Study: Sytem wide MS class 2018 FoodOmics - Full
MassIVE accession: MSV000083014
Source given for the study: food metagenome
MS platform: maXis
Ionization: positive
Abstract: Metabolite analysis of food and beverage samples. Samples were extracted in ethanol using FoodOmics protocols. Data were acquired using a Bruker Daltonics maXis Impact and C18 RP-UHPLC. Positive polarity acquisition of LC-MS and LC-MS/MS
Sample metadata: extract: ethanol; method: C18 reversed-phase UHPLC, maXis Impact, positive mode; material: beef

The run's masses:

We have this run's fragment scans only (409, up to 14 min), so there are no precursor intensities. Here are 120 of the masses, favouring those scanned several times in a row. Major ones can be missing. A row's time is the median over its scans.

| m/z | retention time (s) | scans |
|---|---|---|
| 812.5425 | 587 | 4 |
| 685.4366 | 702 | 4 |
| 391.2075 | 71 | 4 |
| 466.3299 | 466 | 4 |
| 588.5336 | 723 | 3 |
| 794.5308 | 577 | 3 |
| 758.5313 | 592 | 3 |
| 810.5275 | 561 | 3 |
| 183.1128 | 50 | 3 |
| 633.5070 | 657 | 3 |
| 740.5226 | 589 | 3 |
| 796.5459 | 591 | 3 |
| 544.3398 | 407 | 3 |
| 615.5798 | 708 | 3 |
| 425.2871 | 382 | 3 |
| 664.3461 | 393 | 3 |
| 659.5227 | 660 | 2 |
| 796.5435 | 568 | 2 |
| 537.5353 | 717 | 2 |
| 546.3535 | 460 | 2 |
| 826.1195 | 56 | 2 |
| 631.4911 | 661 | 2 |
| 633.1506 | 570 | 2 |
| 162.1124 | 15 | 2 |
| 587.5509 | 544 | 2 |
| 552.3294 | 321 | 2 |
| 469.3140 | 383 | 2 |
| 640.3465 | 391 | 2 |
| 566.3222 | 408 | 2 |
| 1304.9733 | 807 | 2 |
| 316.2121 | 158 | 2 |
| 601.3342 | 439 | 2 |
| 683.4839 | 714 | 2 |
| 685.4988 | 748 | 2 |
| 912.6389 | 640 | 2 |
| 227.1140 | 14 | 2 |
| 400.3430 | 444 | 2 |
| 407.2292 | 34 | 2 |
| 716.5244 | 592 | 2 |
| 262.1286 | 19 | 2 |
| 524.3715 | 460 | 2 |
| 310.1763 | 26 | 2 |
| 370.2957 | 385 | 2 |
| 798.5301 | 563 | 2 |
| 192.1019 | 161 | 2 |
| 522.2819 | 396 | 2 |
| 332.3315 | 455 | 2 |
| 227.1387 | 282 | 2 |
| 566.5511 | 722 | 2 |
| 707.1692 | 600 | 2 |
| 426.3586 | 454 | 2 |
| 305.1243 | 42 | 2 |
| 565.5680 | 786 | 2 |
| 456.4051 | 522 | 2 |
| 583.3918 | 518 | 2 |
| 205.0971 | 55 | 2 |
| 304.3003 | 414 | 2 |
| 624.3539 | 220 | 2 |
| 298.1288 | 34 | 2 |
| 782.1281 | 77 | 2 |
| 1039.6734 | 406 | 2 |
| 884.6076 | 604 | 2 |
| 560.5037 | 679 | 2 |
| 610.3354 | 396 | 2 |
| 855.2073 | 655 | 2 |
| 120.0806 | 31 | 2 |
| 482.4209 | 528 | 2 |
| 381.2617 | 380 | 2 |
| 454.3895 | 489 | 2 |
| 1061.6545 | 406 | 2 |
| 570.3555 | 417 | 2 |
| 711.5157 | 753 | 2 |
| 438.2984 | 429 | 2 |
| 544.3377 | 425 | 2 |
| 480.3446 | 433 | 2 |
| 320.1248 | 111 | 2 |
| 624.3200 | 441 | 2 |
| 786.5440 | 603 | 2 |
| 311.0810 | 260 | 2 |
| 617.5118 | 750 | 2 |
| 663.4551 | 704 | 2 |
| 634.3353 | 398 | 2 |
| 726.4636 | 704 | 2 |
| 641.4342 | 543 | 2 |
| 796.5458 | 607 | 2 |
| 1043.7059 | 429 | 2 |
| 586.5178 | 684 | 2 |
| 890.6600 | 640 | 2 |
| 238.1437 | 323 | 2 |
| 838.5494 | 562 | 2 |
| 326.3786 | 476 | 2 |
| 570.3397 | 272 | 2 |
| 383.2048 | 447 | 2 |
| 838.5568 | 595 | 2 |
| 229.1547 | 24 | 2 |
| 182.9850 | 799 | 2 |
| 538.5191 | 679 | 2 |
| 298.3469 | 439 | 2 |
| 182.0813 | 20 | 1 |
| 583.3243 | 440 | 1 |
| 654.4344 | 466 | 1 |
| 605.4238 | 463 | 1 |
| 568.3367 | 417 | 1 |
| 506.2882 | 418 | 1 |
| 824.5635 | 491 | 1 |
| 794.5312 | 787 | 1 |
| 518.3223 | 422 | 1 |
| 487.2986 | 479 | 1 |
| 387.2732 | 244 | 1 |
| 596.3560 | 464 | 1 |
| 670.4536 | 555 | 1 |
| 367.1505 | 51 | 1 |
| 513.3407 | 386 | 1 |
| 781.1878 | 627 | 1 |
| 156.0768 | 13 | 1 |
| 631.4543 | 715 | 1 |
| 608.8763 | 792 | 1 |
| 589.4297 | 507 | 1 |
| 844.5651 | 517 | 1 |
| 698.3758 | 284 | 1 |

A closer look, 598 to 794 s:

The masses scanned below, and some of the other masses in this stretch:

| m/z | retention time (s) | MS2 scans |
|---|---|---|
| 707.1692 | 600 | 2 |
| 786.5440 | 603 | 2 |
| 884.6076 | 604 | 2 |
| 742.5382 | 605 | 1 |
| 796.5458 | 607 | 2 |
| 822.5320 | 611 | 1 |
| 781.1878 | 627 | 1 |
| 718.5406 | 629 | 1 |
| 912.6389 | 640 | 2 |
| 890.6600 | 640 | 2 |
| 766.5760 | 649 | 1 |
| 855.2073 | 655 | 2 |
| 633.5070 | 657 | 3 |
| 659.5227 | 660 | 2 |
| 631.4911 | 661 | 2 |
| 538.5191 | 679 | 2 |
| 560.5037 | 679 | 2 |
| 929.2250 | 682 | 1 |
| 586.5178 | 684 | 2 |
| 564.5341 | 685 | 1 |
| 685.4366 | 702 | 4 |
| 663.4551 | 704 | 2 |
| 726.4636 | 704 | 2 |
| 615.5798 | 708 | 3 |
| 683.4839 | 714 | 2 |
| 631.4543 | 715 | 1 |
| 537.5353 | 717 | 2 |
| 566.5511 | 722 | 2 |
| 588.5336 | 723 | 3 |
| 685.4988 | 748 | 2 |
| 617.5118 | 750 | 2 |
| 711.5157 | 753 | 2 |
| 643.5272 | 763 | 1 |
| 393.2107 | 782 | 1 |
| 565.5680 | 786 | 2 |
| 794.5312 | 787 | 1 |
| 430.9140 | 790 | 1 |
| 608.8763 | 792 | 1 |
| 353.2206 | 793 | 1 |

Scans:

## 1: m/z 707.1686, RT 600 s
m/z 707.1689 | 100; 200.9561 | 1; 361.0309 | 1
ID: Reads as siloxane background ion. A better scan would help confirm this.

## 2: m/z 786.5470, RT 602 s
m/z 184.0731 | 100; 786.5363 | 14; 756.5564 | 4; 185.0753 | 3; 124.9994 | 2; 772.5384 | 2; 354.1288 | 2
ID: Tentative composition C46H77NO7P+. A better scan would help confirm this.
Annotated peaks: 786.5363 precursor; 184.0731 C5H15NO4P+

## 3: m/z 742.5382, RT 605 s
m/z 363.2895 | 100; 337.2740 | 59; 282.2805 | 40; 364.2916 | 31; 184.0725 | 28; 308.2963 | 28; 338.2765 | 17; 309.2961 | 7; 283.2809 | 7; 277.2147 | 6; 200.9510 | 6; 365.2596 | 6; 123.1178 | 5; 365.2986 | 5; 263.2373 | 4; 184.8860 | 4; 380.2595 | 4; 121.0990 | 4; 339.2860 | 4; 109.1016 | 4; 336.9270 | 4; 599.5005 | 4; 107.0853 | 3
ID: Ion C41H77NO8P+, likely [M+H]+ of C41H76NO8P; structure open. Likely class: Glycerophospholipids. A better scan would help confirm this.
Annotated peaks: 380.2595 C25H34NO2+; 363.2895 C23H39O3+; 337.2740 C21H37O3+; 308.2963 C20H38NO+; 263.2373 C18H31O+; 184.0725 C5H15NO4P+; 123.1178 C9H15+

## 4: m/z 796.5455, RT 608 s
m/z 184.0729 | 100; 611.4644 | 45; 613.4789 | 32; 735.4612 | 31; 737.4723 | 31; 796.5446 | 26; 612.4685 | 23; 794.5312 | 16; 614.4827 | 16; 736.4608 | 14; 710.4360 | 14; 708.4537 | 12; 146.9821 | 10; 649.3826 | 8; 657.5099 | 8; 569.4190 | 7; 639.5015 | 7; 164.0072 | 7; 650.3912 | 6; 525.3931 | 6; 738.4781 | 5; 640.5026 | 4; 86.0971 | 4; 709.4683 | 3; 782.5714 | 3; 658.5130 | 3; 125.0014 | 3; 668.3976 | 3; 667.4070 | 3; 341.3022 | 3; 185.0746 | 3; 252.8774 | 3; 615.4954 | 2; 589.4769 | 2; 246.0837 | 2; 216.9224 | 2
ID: Tentative composition C42H80NNaO9P+.
Annotated peaks: 796.5446 precursor; 737.4723 C39H71NaO9P+ loss of C3H9N; 710.4360 C36H66NNaO9P+ loss of C6H14; 708.4537 C37H68NNaO8P+ loss of C5H12O; 657.5099 C41H69O6+; 612.4685 C39H65O3P+•; 146.9821 C2H5NaO4P+

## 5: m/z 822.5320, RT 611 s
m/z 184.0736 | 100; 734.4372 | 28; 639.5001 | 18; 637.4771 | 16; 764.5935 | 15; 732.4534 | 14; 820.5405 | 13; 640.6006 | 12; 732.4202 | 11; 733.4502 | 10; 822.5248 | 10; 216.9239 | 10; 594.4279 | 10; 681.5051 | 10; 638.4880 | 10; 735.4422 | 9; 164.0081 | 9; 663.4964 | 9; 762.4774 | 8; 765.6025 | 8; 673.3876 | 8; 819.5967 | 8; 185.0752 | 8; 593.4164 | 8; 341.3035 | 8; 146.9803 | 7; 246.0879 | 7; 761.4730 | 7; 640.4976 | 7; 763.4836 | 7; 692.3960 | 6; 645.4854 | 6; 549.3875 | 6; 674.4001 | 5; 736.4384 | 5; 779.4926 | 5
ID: Tentative composition C45H77NO10P+.
Annotated peaks: 822.5248 precursor; 761.4730 C43H70O9P+ loss of C2H7NO; 734.4372 C40H65NO9P+ loss of C5H12O; 732.4534 C45H65O6P+•; 674.4001 C34H61NO10P+; 639.5001 C41H67O5+; 594.4279 C34H61NO5P+; 593.4164 C31H62O8P+; 341.3035 C21H41O3+; 246.0879 C10H17NO4P+; 184.0736 C5H15NO4P+

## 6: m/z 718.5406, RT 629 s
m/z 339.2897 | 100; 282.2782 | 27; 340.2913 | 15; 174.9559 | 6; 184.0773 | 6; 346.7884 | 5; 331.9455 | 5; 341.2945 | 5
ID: Tentative composition C39H77NO8P+. A better scan would help confirm this.
Annotated peaks: 339.2897 C21H39O3+; 282.2782 C18H36NO+

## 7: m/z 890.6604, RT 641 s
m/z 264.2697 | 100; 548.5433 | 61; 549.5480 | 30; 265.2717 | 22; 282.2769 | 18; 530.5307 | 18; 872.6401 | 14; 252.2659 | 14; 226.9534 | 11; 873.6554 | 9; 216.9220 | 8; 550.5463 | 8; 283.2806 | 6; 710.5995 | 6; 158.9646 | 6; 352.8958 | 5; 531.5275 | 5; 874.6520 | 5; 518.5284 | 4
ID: Tentatively the lipid Hex2Cer 36:1;O2 (C48H91NO13, [M+H]+). This ion alone may not settle the call.
Annotated peaks: 530.5307 C36H68NO+; 518.5284 C35H68NO+; 264.2697 C18H34N+

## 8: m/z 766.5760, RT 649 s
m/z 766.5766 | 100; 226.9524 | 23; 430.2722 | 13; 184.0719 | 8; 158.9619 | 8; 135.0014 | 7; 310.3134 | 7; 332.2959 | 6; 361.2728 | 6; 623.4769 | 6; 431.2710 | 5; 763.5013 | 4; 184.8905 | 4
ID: Tentative composition C44H81NO7P+.

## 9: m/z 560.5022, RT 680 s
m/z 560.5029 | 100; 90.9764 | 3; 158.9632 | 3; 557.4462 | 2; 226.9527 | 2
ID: Composition C34H67NNaO3+; not identified further. This ion alone may not settle the call.

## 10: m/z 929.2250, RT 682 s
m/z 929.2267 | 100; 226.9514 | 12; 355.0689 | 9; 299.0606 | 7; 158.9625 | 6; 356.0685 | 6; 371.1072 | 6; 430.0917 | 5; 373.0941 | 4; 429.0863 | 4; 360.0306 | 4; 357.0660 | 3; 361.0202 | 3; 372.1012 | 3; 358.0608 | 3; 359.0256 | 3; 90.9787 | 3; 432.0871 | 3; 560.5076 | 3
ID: Reads as siloxane background ion. A better scan would help confirm this.

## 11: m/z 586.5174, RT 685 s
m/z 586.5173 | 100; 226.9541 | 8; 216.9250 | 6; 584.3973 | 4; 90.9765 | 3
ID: Composition C36H69NNaO3+; not identified further. This ion alone may not settle the call.

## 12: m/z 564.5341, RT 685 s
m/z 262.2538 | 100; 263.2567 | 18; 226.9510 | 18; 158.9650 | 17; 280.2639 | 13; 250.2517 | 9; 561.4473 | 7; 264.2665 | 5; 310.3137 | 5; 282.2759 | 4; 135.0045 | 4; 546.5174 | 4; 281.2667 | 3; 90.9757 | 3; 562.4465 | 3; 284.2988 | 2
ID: Tentatively the lipid Cer 36:2;O2 (C36H69NO3, [M+H]+).
Annotated peaks: 280.2639 C18H34NO+; 262.2538 C18H32N+; 250.2517 C17H32N+

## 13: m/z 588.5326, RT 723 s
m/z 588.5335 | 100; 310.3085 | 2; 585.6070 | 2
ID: Composition C36H71NNaO3+; not identified further. This ion alone may not settle the call.

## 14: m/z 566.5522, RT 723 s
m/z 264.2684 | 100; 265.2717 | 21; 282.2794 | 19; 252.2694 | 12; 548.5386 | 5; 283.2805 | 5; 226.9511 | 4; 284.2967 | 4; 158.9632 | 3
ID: [M+H]+ of Cer 18:1;O2/18:0, C36H71NO3 (rule-based lipid annotation).
Annotated peaks: 548.5386 C36H70NO2+ loss of H2O; 282.2794 C18H36NO+; 264.2684 C18H34N+; 252.2694 C17H34N+

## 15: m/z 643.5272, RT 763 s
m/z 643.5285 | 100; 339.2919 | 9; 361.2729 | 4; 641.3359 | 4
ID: Tentative composition C39H72NaO5+.

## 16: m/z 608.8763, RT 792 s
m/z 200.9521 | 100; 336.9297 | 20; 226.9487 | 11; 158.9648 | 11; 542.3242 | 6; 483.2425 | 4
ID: Reads as inorganic or metal-containing ion.

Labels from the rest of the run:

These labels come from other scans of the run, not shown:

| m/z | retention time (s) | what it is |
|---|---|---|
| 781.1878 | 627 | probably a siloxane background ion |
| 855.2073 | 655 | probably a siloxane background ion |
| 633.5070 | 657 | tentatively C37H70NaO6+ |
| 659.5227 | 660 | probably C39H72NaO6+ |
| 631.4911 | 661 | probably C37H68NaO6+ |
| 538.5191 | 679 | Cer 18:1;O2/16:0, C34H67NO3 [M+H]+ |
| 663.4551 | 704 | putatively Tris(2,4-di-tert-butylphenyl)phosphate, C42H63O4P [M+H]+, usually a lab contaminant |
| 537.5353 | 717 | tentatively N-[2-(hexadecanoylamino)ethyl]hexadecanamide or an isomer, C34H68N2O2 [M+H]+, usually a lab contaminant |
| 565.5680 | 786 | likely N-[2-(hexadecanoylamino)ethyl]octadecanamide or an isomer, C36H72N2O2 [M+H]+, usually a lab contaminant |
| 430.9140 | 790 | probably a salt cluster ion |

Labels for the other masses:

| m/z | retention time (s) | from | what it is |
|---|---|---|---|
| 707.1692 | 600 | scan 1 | probably a siloxane background ion |
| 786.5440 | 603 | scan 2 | tentatively C46H77NO7P+ |
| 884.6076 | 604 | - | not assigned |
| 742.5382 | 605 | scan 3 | probably C41H76NO8P [M+H]+ |
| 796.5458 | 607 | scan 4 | tentatively C42H80NNaO9P+ |
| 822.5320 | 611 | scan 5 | tentatively C45H77NO10P+ |
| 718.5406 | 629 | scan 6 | tentatively C39H77NO8P+ |
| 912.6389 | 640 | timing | probably [M+Na]+ of the molecule that gives 890.6600 (tentatively Hex2Cer 36:1;O2) |
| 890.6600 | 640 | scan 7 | tentatively Hex2Cer 36:1;O2, C48H91NO13 [M+H]+ |
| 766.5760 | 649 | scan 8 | tentatively C44H81NO7P+ |
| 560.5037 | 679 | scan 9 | probably C34H67NNaO3+ |
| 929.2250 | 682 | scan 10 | probably a siloxane background ion |
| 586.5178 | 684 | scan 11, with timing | probably [M+Na]+ of the molecule that gives 564.5341 (tentatively Cer 36:2;O2) |
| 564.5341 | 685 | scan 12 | tentatively Cer 36:2;O2, C36H69NO3 [M+H]+ |
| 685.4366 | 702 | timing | probably [M+Na]+ of the molecule that gives 663.4551 (putatively Tris(2,4-di-tert-butylphenyl)phosphate), usually a lab contaminant |
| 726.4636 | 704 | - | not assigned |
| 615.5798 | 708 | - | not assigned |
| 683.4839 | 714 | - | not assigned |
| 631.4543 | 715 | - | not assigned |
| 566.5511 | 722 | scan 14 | Cer 18:1;O2/18:0, C36H71NO3 [M+H]+ |
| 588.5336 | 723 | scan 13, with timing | probably [M+Na]+ of the molecule that gives 566.5511 (Cer 18:1;O2/18:0) |
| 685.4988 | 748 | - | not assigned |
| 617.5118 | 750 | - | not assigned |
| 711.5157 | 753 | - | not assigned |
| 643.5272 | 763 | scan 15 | tentatively C39H72NaO5+ |
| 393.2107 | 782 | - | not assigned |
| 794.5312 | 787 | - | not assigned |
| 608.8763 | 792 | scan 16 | probably an inorganic or metal-containing ion |
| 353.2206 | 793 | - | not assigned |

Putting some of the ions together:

- At 640 s, 2 masses probably come from one molecule, tentatively Hex2Cer 36:1;O2 (C48H91NO13): 890.6600 [M+H]+ and 912.6389 [M+Na]+.
- At 685 s, 2 masses probably come from one molecule, tentatively Cer 36:2;O2 (C36H69NO3): 564.5341 [M+H]+ and 586.5178 [M+Na]+.
- At 704 s, 2 masses probably come from one molecule, putatively Tris(2,4-di-tert-butylphenyl)phosphate (C42H63O4P), usually a lab contaminant: 663.4551 [M+H]+ and 685.4366 [M+Na]+.
- At 722 s, 2 masses probably come from one molecule, Cer 18:1;O2/18:0 (C36H71NO3): 566.5511 [M+H]+ and 588.5336 [M+Na]+.